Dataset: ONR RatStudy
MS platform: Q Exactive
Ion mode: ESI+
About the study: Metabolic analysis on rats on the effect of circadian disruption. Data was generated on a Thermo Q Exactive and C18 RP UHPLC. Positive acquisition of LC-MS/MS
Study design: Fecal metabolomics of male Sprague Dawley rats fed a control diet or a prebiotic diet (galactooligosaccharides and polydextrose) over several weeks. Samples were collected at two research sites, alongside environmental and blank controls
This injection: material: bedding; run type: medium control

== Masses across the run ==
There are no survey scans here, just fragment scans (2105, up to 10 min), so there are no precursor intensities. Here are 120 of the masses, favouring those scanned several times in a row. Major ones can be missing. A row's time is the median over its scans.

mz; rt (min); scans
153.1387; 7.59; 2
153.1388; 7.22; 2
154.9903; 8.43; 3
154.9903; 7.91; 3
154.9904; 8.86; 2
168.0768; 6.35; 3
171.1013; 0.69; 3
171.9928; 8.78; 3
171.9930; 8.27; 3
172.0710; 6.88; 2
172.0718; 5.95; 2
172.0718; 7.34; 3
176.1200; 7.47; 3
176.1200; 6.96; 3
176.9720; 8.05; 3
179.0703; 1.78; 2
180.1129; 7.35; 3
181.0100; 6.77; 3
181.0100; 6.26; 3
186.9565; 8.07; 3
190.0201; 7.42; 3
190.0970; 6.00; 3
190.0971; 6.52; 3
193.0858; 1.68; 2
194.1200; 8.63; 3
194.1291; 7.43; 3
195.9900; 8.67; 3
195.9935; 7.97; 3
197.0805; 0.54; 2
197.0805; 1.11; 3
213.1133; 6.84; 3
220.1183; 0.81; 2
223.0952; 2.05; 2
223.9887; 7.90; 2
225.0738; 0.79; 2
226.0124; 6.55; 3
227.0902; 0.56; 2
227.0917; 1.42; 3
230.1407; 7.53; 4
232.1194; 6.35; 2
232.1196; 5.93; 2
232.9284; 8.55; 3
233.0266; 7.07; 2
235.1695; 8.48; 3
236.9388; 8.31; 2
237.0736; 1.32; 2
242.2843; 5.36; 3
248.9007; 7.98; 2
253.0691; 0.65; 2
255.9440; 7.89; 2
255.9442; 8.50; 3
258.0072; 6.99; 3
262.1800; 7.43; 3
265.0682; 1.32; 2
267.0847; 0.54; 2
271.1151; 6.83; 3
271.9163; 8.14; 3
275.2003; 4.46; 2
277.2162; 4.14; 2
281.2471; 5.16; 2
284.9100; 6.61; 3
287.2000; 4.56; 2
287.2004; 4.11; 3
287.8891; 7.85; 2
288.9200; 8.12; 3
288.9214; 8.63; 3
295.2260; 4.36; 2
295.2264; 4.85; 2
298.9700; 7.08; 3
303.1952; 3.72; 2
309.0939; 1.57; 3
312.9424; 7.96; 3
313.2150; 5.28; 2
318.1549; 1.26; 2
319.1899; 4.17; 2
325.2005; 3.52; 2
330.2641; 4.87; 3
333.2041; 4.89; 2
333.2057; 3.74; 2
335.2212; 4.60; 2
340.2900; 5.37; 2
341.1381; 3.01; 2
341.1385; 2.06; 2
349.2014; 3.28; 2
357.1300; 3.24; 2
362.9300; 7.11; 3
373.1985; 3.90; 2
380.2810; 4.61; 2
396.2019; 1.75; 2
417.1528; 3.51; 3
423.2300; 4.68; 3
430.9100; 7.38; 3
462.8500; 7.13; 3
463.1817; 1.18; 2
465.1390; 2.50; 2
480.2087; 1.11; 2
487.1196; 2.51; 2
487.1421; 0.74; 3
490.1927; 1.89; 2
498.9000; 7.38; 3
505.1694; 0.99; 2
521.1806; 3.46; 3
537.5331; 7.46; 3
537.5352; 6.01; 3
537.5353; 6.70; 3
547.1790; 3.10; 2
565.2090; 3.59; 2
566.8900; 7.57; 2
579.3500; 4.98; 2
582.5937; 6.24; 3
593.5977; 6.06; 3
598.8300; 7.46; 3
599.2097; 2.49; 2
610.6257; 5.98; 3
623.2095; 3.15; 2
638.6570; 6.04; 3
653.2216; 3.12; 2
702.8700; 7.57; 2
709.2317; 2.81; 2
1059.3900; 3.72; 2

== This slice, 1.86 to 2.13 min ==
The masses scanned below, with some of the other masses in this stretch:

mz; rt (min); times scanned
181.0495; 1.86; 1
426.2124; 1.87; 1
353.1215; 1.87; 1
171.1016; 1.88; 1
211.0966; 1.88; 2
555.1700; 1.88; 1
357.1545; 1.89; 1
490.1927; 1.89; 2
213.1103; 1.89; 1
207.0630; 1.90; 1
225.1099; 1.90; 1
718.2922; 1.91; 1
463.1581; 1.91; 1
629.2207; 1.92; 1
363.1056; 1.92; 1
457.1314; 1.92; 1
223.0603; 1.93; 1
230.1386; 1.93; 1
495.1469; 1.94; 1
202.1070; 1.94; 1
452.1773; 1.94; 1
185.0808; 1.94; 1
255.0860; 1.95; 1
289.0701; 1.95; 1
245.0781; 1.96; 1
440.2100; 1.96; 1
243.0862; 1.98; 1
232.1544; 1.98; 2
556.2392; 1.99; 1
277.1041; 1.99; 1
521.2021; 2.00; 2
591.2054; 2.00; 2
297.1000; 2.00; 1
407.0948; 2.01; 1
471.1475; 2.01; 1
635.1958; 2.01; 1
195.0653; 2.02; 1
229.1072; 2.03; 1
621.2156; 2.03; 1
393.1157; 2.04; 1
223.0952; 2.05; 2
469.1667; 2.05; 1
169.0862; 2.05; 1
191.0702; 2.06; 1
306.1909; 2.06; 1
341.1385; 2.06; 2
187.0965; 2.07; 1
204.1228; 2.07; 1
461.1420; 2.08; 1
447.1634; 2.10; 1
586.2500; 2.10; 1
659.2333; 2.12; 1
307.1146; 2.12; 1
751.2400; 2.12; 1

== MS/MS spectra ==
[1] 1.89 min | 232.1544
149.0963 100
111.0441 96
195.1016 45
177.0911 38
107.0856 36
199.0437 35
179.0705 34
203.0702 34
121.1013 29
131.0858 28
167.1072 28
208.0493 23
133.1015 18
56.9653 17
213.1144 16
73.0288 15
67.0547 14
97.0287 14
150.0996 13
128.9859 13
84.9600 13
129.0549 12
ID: Likely formula C11H18O4 ([M+NH4]+, ion C11H22NO4+).
Assigned peaks:
  m/z 67.0547 C5H7+ (C6H15NO4 lost)
  m/z 73.0288 C3H5O2+ (C8H17NO2 lost)
  m/z 97.0287 C5H5O2+
  m/z 107.0856 C8H11+
  m/z 111.0441 C6H7O2+
  m/z 121.1013 C9H13+
  m/z 129.0549 C6H9O3+ (C5H13NO lost)
  m/z 131.0858 C10H11+
  m/z 133.1015 C10H13+
  m/z 149.0963 C10H13O+
  m/z 167.1072 C10H15O2+

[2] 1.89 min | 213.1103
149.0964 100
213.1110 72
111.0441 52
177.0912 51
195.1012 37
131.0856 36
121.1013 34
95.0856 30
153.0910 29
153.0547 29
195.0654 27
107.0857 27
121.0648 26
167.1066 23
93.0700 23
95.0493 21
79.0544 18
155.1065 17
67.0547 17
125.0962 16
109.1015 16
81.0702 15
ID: The ion is C11H17O4+.
Assigned peaks:
  m/z 67.0547 C5H7+ (C6H10O4 lost)
  m/z 79.0544 C6H7+ (C5H10O4 lost)
  m/z 81.0702 C6H9+ (C5H8O4 lost)
  m/z 93.0700 C7H9+ (C4H8O4 lost)
  m/z 95.0493 C6H7O+ (C5H10O3 lost)
  m/z 95.0856 C7H11+ (C4H6O4 lost)
  m/z 107.0857 C8H11+ (C3H6O4 lost)
  m/z 109.1015 C8H13+ (C3H4O4 lost)
  m/z 111.0441 C6H7O2+ (C5H10O2 lost)
  m/z 121.0648 C8H9O+ (C3H8O3 lost)
  m/z 121.1013 C9H13+ (C2H4O4 lost)
  m/z 125.0962 C8H13O+ (C3H4O3 lost)
  m/z 131.0856 C10H11+
  m/z 149.0964 C10H13O+ (CH2O2 + H2O lost)
  m/z 153.0547 C8H9O3+ (C3H8O lost)
  m/z 153.0910 C9H13O2+ (C2H4O2 lost)
  m/z 155.1065 C9H15O2+ (C2H2O2 lost)
  m/z 167.1066 C10H15O2+ (CH2O2 lost)
  m/z 177.0912 C11H13O2+ (2 H2O lost)
  m/z 195.1012 C11H15O3+ (H2O lost)
  m/z 213.1110 precursor

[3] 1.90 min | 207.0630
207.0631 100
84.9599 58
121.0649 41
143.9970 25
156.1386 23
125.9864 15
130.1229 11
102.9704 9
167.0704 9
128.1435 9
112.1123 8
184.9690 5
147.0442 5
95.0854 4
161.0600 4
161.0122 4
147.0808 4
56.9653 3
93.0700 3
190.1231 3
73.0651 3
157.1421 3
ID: The ion is C9H12NaO4+. This scan alone may not settle the call.

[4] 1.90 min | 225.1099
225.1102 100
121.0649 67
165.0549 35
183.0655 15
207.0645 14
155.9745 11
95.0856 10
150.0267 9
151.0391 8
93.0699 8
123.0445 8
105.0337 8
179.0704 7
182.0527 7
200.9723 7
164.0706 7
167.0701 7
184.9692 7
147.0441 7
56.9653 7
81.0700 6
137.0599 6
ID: The ion is C10H18NaO4+. Another ion of the same compound would help confirm this.

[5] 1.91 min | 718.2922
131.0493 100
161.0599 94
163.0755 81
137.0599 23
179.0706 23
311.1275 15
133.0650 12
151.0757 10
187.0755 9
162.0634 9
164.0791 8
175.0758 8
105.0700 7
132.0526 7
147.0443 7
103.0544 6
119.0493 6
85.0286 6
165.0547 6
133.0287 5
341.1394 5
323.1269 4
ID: Likely formula C32H44O17 ([M+NH4]+, ion C32H48NO17+).
Possible structures for C32H44O17 [M+NH4]+ (probability):
  14% COc1cc(C=CCOC2OC(CO)C(O)C(O)C2O)ccc1OC(CO)C(O)c1ccc(OC2OC(CO)C(O)C(O)C2O)c(OC)c1
  3% COc1cc(C=CCO)ccc1OC(CO)C(OC1OC(CO)C(O)C(O)C1O)c1ccc(OC2OC(CO)C(O)C(O)C2O)c(OC)c1 (in silico)
  83% not listed
Assigned peaks:
  m/z 85.0286 C4H5O2+
  m/z 103.0544 C8H7+
  m/z 105.0700 C8H9+
  m/z 119.0493 C8H7O+
  m/z 131.0493 C9H7O+
  m/z 133.0287 C8H5O2+
  m/z 133.0650 C9H9O+
  m/z 137.0599 C8H9O2+
  m/z 147.0443 C9H7O2+
  m/z 151.0757 C9H11O2+
  m/z 161.0599 C10H9O2+
  m/z 163.0755 C10H11O2+
  m/z 165.0547 C9H9O3+
  m/z 175.0758 C11H11O2+
  m/z 179.0706 C10H11O3+
  m/z 187.0755 C12H11O2+
  m/z 311.1275 C19H19O4+
  m/z 323.1269 C20H19O4+
  m/z 341.1394 C20H21O5+

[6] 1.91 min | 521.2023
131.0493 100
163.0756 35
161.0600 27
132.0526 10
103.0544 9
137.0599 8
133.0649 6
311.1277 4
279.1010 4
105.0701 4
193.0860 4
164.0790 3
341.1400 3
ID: The ion is C26H33O11+.
Assigned peaks:
  m/z 103.0544 C8H7+
  m/z 131.0493 C9H7O+
  m/z 133.0649 C9H9O+
  m/z 137.0599 C8H9O2+
  m/z 161.0600 C10H9O2+
  m/z 163.0756 C10H11O2+
  m/z 279.1010 C18H15O3+
  m/z 311.1277 C19H19O4+

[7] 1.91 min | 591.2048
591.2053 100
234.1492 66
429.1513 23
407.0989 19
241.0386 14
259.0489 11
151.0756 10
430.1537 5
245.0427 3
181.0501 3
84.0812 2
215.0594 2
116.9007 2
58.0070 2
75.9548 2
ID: Tentatively O=C(NC1CCN(C2CCC(C(F)(F)F)CC2)CC1)c1cc(-c2c(O)cc(O)cc2Oc2ccc([N+](=O)[O-])cc2)on1 (C28H29F3N4O7, [M+H]+).
Possible structures for C28H29F3N4O7 [M+H]+ (probability):
  66% O=C(NC1CCN(C2CCC(C(F)(F)F)CC2)CC1)c1cc(-c2c(O)cc(O)cc2Oc2ccc([N+](=O)[O-])cc2)on1
  34% not listed
Assigned peaks:
  m/z 151.0756 C9H11O2+
  m/z 245.0427 C11H8F3O3+
  m/z 591.2053 precursor

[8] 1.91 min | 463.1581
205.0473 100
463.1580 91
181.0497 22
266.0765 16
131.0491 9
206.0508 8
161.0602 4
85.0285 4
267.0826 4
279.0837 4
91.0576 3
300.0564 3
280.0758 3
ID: Likely formula C21H28O10 ([M+Na]+, ion C21H28NaO10+).
Possible structures for C21H28O10 [M+Na]+ (probability):
  20% COc1cc(C(O)C(CO)Oc2c(OC)cc(C(O)C(O)CO)cc2OC)ccc1O
  80% not listed
Assigned peaks:
  m/z 85.0285 C4H5O2+
  m/z 131.0491 C9H7O+
  m/z 161.0602 C10H9O2+
  m/z 181.0497 C9H9O4+
  m/z 205.0473 C9H10NaO4+
  m/z 266.0765 C11H15NaO6+•
  m/z 463.1580 precursor

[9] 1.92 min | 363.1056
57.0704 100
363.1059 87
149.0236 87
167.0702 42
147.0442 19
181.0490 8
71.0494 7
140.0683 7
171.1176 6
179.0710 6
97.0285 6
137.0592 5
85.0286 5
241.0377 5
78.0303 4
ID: Tentative formulas, best first: C16H20NaO8+, score 0.48; C18H19O8+, score 0.27. Small ions: 85.0286 C4H5O2+, 57.0704 C4H9+.

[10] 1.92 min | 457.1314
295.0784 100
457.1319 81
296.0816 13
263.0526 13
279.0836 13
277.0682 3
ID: Likely formula C18H26O12 ([M+Na]+, ion C18H26NaO12+). Class: Prenol lipids.
Possible structures for C18H26O12 [M+Na]+ (probability):
  40% COC(=O)CC1C(C(=O)OC)=COC(OC2OC(CO)C(O)C(O)C2O)C1=CCO
  60% not listed
Assigned peaks:
  m/z 263.0526 C11H12NaO6+ (C7H14O6 lost)
  m/z 279.0836 C12H16NaO6+ (C6H10O6 lost)
  m/z 295.0784 C12H16NaO7+ (C6H10O5 lost)
  m/z 457.1319 precursor

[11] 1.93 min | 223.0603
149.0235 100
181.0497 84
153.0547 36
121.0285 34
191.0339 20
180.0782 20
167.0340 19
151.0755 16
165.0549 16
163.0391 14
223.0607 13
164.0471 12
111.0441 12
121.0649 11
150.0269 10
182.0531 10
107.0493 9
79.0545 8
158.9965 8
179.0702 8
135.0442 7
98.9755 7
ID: The ion is C11H11O5+.
Assigned peaks:
  m/z 79.0545 C6H7+ (C5H4O5 lost)
  m/z 107.0493 C7H7O+ (C4H4O4 lost)
  m/z 111.0441 C6H7O2+ (C5H4O3 lost)
  m/z 121.0285 C7H5O2+ (C4H6O3 lost)
  m/z 121.0649 C8H9O+ (C3H2O4 lost)
  m/z 135.0442 C8H7O2+ (C3H4O3 lost)
  m/z 149.0235 C8H5O3+ (C3H6O2 lost)
  m/z 151.0755 C9H11O2+ (C2O3 lost)
  m/z 153.0547 C8H9O3+ (C3H2O2 lost)
  m/z 163.0391 C9H7O3+ (C2H4O2 lost)
  m/z 164.0471 C9H8O3+•
  m/z 165.0549 C9H9O3+ (C2H2O2 lost)
  m/z 167.0340 C8H7O4+ (C3H4O lost)
  m/z 179.0702 C10H11O3+ (CO2 lost)
  m/z 181.0497 C9H9O4+ (C2H2O lost)
  m/z 191.0339 C10H7O4+ (CH4O lost)
  m/z 223.0607 precursor

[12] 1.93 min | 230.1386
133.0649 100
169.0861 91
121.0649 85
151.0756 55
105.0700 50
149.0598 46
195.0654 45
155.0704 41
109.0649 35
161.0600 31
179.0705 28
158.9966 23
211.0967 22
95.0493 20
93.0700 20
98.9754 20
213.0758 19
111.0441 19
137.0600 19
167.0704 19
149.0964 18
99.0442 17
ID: Likely formula C11H16O4 ([M+NH4]+, ion C11H20NO4+).
Assigned peaks:
  m/z 93.0700 C7H9+ (C4H11NO4 lost)
  m/z 95.0493 C6H7O+ (C5H13NO3 lost)
  m/z 99.0442 C5H7O2+ (C6H13NO2 lost)
  m/z 105.0700 C8H9+
  m/z 109.0649 C7H9O+ (C4H11NO3 lost)
  m/z 111.0441 C6H7O2+ (C5H13NO2 lost)
  m/z 121.0649 C8H9O+
  m/z 133.0649 C9H9O+
  m/z 137.0600 C8H9O2+
  m/z 149.0598 C9H9O2+
  m/z 149.0964 C10H13O+
  m/z 151.0756 C9H11O2+
  m/z 155.0704 C8H11O3+ (C3H9NO lost)
  m/z 167.0704 C9H11O3+
  m/z 169.0861 C9H13O3+ (C2H7NO lost)

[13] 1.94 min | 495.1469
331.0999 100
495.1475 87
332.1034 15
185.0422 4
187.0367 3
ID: Tentatively CC1OC(OCC2OC(OC(=O)C=Cc3ccc(O)cc3)C(O)C(O)C2O)C(O)C(O)C1O or a related isomer (C21H28O12, [M+Na]+).
Possible structures for C21H28O12 [M+Na]+ (probability):
  31% CC1OC(OCC2OC(OC(=O)C=Cc3ccc(O)cc3)C(O)C(O)C2O)C(O)C(O)C1O
  69% not listed
Assigned peaks:
  m/z 185.0422 C6H10NaO5+
  m/z 331.0999 C12H20NaO9+ (C9H8O3 lost)
  m/z 495.1475 precursor

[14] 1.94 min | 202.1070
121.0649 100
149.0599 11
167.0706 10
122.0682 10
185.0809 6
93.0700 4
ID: The ion is C9H16NO4+.
Assigned peaks:
  m/z 93.0700 C7H9+ (C2H7NO4 lost)
  m/z 121.0649 C8H9O+
  m/z 149.0599 C9H9O2+ (2 H2O + NH3 lost)
  m/z 167.0706 C9H11O3+ (H2O + NH3 lost)
  m/z 185.0809 C9H13O4+ (NH3 lost)

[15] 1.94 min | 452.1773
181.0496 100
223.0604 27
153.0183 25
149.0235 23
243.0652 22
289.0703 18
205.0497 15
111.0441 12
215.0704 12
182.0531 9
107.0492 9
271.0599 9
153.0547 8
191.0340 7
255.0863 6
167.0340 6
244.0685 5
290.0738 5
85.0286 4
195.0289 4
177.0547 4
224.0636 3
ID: Elutes with scan 10, and together they fit one molecule, C18H26O12, as [M+Na]+ there and [M+NH4]+ here. So this ion is probably C18H30NO12+.
Possible structures for C18H26O12 [M+NH4]+ (probability):
  35% COC(=O)CC1C(C(=O)OC)=COC(OC2OC(CO)C(O)C(O)C2O)C1=CCO
  65% not listed
Assigned peaks:
  m/z 85.0286 C4H5O2+
  m/z 107.0492 C7H7O+
  m/z 111.0441 C6H7O2+
  m/z 149.0235 C8H5O3+
  m/z 153.0183 C7H5O4+
  m/z 153.0547 C8H9O3+
  m/z 167.0340 C8H7O4+
  m/z 177.0547 C10H9O3+
  m/z 181.0496 C9H9O4+
  m/z 191.0340 C10H7O4+
  m/z 195.0289 C9H7O5+
  m/z 205.0497 C11H9O4+
  m/z 215.0704 C13H11O3+
  m/z 223.0604 C11H11O5+
  m/z 243.0652 C14H11O4+
  m/z 255.0863 C12H15O6+ (C6H15NO6 lost)
  m/z 289.0703 C15H13O6+

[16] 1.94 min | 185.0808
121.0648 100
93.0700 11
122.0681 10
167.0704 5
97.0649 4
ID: Likely formula C9H12O4 ([M+H]+, ion C9H13O4+).
Assigned peaks:
  m/z 93.0700 C7H9+ (C2H4O4 lost)
  m/z 121.0648 C8H9O+ (CH2O2 + H2O lost)
  m/z 167.0704 C9H11O3+ (H2O lost)

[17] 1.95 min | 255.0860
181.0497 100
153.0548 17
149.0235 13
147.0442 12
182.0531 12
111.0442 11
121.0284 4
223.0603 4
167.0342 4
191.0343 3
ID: Likely formula C12H14O6 ([M+H]+, ion C12H15O6+).
Assigned peaks:
  m/z 111.0442 C6H7O2+ (C6H8O4 lost)
  m/z 121.0284 C7H5O2+ (C5H10O4 lost)
  m/z 147.0442 C9H7O2+ (C3H8O4 lost)
  m/z 149.0235 C8H5O3+ (C4H10O3 lost)
  m/z 153.0548 C8H9O3+ (C4H6O3 lost)
  m/z 181.0497 C9H9O4+ (C3H6O2 lost)

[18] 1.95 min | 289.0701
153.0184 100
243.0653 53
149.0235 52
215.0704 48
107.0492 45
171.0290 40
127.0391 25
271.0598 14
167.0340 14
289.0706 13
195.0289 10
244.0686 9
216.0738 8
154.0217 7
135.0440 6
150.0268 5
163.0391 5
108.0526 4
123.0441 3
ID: Neutral formula C15H12O6 ([M+H]+); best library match Dihydrokaempferol, SMILES Oc1cc(O)c2c(c1)OC(c1ccc(O)cc1)C(O)C2=O. No standard was run, so an isomer is possible. Belongs to Flavonoids.
Assigned peaks:
  m/z 107.0492 C7H7O+ (C8H6O5 lost)
  m/z 123.0441 C7H7O2+ (C8H6O4 lost)
  m/z 127.0391 C6H7O3+ (C9H6O3 lost)
  m/z 135.0440 C8H7O2+ (C7H6O4 lost)
  m/z 149.0235 C8H5O3+ (C7H8O3 lost)
  m/z 153.0184 C7H5O4+ (C8H8O2 lost)
  m/z 163.0391 C9H7O3+ (C6H6O3 lost)
  m/z 167.0340 C8H7O4+ (C7H6O2 lost)
  m/z 195.0289 C9H7O5+ (C6H6O lost)
  m/z 215.0704 C13H11O3+ (C2H2O3 lost)
  m/z 243.0653 C14H11O4+ (CH2O2 lost)
  m/z 271.0598 C15H11O5+ (H2O lost)
  m/z 289.0706 precursor

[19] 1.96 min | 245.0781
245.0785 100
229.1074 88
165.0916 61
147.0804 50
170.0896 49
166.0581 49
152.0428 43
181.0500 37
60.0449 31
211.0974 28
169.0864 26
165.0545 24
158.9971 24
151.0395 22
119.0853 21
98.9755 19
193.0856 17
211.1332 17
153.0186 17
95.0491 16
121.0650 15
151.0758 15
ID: The ion is C12H14NaO4+. Another ion of the same compound would help confirm this.

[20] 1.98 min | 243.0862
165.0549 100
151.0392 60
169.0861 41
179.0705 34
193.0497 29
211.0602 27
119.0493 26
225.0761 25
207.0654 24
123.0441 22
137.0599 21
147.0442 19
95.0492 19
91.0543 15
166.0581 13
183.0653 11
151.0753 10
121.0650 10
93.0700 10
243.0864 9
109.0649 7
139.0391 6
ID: Likely formula C11H14O6 ([M+H]+, ion C11H15O6+).
Assigned peaks:
  m/z 91.0543 C7H7+ (C4H8O6 lost)
  m/z 93.0700 C7H9+ (C4H6O6 lost)
  m/z 95.0492 C6H7O+ (C5H8O5 lost)
  m/z 109.0649 C7H9O+ (C4H6O5 lost)
  m/z 119.0493 C8H7O+ (C3H8O5 lost)
  m/z 121.0650 C8H9O+ (C3H6O5 lost)
  m/z 123.0441 C7H7O2+ (C4H8O4 lost)
  m/z 137.0599 C8H9O2+ (C3H6O4 lost)
  m/z 139.0391 C7H7O3+ (C4H8O3 lost)
  m/z 147.0442 C9H7O2+
  m/z 151.0392 C8H7O3+ (C3H8O3 lost)
  m/z 151.0753 C9H11O2+ (C2H4O4 lost)
  m/z 165.0549 C9H9O3+ (C2H6O3 lost)
  m/z 169.0861 C9H13O3+ (C2H2O3 lost)
  m/z 179.0705 C10H11O3+ (CH2O2 + H2O lost)
  m/z 183.0653 C9H11O4+ (C2H4O2 lost)
  m/z 193.0497 C10H9O4+
  m/z 207.0654 C11H11O4+ (2 H2O lost)
  m/z 211.0602 C10H11O5+ (CH4O lost)
  m/z 225.0761 C11H13O5+ (H2O lost)
  m/z 243.0864 precursor

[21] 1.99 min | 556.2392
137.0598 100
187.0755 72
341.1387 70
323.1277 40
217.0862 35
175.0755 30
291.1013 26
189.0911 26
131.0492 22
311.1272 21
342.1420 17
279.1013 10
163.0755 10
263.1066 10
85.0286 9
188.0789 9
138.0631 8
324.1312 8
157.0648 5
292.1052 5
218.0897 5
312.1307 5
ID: [M+NH4]+ of C26H34O12: COc1cc(C(O)C2COC(c3ccc(OC4OC(CO)C(O)C(O)C4O)c(OC)c3)C2CO)ccc1O, or an isomer much like it. Class: Lignan glycosides.
Possible structures for C26H34O12 [M+NH4]+ (probability):
  8% olivil 4-O-glucopyranoside, COc1cc(CC2(O)COC(c3ccc(OC4OC(CO)C(O)C(O)C4O)c(OC)c3)C2CO)ccc1O
  8% COc1cc(C(O)C2COC(c3ccc(OC4OC(CO)C(O)C(O)C4O)c(OC)c3)C2CO)ccc1O
  6% Olivil 4'-O-glucoside, COc1cc(C2OCC(O)(Cc3ccc(OC4OC(CO)C(O)C(O)C4O)c(OC)c3)C2CO)ccc1O
  5% COc1cc2c(cc1O)CC(O)(CO)C(CO)C2c1ccc(OC2OC(CO)C(O)C(O)C2O)c(OC)c1
  4% Tanegoside (Not validated), COc1cc(C2OCC(C(OC3OC(CO)C(O)C(O)C3O)c3ccc(O)c(OC)c3)C2CO)ccc1O
  69% not listed
Assigned peaks:
  m/z 85.0286 C4H5O2+
  m/z 131.0492 C9H7O+
  m/z 137.0598 C8H9O2+
  m/z 157.0648 C11H9O+
  m/z 163.0755 C10H11O2+
  m/z 175.0755 C11H11O2+
  m/z 187.0755 C12H11O2+
  m/z 189.0911 C12H13O2+
  m/z 217.0862 C13H13O3+
  m/z 263.1066 C18H15O2+
  m/z 279.1013 C18H15O3+
  m/z 291.1013 C19H15O3+

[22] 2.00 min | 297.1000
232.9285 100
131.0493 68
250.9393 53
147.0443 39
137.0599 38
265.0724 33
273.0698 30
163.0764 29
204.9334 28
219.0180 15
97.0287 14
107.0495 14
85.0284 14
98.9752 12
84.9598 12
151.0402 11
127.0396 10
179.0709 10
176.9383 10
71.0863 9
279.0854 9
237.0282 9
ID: Small ions: 127.0396 C6H7O3+, 97.0287 C5H5O2+, 85.0284 C4H5O2+, 71.0863 C5H11+.

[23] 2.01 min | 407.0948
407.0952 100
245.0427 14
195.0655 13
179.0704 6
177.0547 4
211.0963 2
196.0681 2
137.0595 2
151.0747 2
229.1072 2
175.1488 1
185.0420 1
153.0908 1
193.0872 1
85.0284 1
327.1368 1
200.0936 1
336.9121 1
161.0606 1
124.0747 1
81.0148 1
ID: Tentative composition C17H20NaO10+.
Assigned peaks:
  m/z 85.0284 C4H5O2+
  m/z 137.0595 C8H9O2+
  m/z 151.0747 C9H11O2+
  m/z 153.0908 C9H13O2+
  m/z 161.0606 C10H9O2+
  m/z 177.0547 C10H9O3+
  m/z 179.0704 C10H11O3+
  m/z 185.0420 C6H10NaO5+
  m/z 193.0872 C11H13O3+
  m/z 195.0655 C10H11O4+
  m/z 211.0963 C11H15O4+ (C6H5NaO6 lost)
  m/z 229.1072 C11H17O5+ (C6H3NaO5 lost)
  m/z 245.0427 C11H10NaO5+ (C6H10O5 lost)
  m/z 407.0952 precursor

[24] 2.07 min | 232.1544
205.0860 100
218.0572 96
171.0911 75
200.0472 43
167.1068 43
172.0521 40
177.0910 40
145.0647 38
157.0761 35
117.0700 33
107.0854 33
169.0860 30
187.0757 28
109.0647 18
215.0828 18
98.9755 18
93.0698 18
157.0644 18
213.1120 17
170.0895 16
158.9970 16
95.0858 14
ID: Tentative composition C11H22NO4+. Much of the strong signal is not assigned to this ion.

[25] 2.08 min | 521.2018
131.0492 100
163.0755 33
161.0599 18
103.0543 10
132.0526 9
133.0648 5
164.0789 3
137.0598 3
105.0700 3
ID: The ion is C26H33O11+.
Assigned peaks:
  m/z 103.0543 C8H7+
  m/z 131.0492 C9H7O+
  m/z 133.0648 C9H9O+
  m/z 161.0599 C10H9O2+
  m/z 163.0755 C10H11O2+

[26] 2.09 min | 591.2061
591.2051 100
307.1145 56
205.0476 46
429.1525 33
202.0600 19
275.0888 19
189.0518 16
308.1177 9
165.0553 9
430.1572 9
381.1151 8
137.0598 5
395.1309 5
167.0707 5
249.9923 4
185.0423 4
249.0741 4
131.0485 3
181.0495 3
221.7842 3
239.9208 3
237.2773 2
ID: Likely formula C27H36O13 ([M+Na]+, ion C27H36NaO13+).
Assigned peaks:
  m/z 131.0485 C9H7O+
  m/z 137.0598 C8H9O2+
  m/z 165.0553 C9H9O3+
  m/z 167.0707 C9H11O3+
  m/z 181.0495 C9H9O4+
  m/z 185.0423 C6H10NaO5+
  m/z 189.0518 C9H10NaO3+
  m/z 202.0600 C10H11NaO3+•
  m/z 205.0476 C9H10NaO4+
  m/z 249.0741 C11H14NaO5+
  m/z 275.0888 C13H16NaO5+
  m/z 307.1145 C14H20NaO6+
  m/z 381.1151 C16H22NaO9+
  m/z 395.1309 C17H24NaO9+ (C10H12O4 lost)
  m/z 429.1525 C21H26NaO8+ (C6H10O5 lost)
  m/z 591.2051 precursor

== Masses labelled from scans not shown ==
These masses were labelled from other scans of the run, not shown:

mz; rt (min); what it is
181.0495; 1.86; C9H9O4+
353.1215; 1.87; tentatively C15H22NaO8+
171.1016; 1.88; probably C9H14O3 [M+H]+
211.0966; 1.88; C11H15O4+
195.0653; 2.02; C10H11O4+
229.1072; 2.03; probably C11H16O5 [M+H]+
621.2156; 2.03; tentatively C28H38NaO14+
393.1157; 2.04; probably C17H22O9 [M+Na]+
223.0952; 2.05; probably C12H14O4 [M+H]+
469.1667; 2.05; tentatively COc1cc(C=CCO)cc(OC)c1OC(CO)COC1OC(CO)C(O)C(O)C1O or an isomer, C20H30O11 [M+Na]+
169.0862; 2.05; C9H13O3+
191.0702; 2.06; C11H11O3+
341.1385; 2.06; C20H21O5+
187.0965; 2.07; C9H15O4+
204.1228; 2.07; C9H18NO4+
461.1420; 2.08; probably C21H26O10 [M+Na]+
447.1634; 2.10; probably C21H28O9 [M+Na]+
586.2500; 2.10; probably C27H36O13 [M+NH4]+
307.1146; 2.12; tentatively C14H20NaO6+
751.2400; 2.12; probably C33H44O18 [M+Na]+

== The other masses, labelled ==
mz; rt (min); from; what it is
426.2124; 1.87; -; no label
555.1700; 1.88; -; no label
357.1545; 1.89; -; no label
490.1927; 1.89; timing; probably [M+NH4]+ of the molecule that gives 495.1469 (C21H28O12)
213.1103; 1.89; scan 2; C11H17O4+
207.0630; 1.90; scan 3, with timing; probably [M+Na]+ of the molecule that gives 185.0808 (C9H12O4)
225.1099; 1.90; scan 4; probably C10H18NaO4+
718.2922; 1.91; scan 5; probably C32H44O17 [M+NH4]+
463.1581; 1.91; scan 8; probably C21H28O10 [M+Na]+
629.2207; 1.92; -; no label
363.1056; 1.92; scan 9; no label
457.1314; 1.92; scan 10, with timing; probably [M+Na]+ of the molecule that gives 452.1773 (C18H26O12)
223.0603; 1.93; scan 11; C11H11O5+
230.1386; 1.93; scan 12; probably C11H16O4 [M+NH4]+
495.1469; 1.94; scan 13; tentatively CC1OC(OCC2OC(OC(=O)C=Cc3ccc(O)cc3)C(O)C(O)C2O)C(O)C(O)C1O or an isomer, C21H28O12 [M+Na]+
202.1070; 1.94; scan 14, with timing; probably [M+NH4]+ of the molecule that gives 185.0808 (C9H12O4)
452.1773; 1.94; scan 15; probably C18H26O12 [M+NH4]+
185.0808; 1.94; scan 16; probably C9H12O4 [M+H]+
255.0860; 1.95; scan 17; probably C12H14O6 [M+H]+
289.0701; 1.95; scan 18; putatively Dihydrokaempferol, C15H12O6 [M+H]+
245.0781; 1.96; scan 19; probably C12H14NaO4+
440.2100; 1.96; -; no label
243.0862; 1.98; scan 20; probably C11H14O6 [M+H]+
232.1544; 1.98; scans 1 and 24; probably C11H18O4 [M+NH4]+
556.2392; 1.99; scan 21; COc1cc(C(O)C2COC(c3ccc(OC4OC(CO)C(O)C(O)C4O)c(OC)c3)C2CO)ccc1O or an isomer, C26H34O12 [M+NH4]+
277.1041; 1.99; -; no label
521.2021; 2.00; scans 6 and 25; C26H33O11+
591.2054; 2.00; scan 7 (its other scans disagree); tentatively O=C(NC1CCN(C2CCC(C(F)(F)F)CC2)CC1)c1cc(-c2c(O)cc(O)cc2Oc2ccc([N+](=O)[O-])cc2)on1, C28H29F3N4O7 [M+H]+
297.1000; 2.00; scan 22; no label
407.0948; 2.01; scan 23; tentatively C17H20NaO10+
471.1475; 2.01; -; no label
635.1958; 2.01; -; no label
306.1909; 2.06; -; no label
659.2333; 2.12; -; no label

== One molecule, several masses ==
- At 1.94 min, 2 masses probably come from one molecule, tentatively CC1OC(OCC2OC(OC(=O)C=Cc3ccc(O)cc3)C(O)C(O)C2O)C(O)C(O)C1O or an isomer (C21H28O12): 495.1469 [M+Na]+ and 490.1927 [M+NH4]+.
- At 1.94 min, 2 masses probably come from one molecule, C18H26O12: 452.1773 [M+NH4]+ and 457.1314 [M+Na]+.
- At 1.94 min, 3 masses probably come from one molecule, C9H12O4: 185.0808 [M+H]+, 207.0630 [M+Na]+ and 202.1070 [M+NH4]+.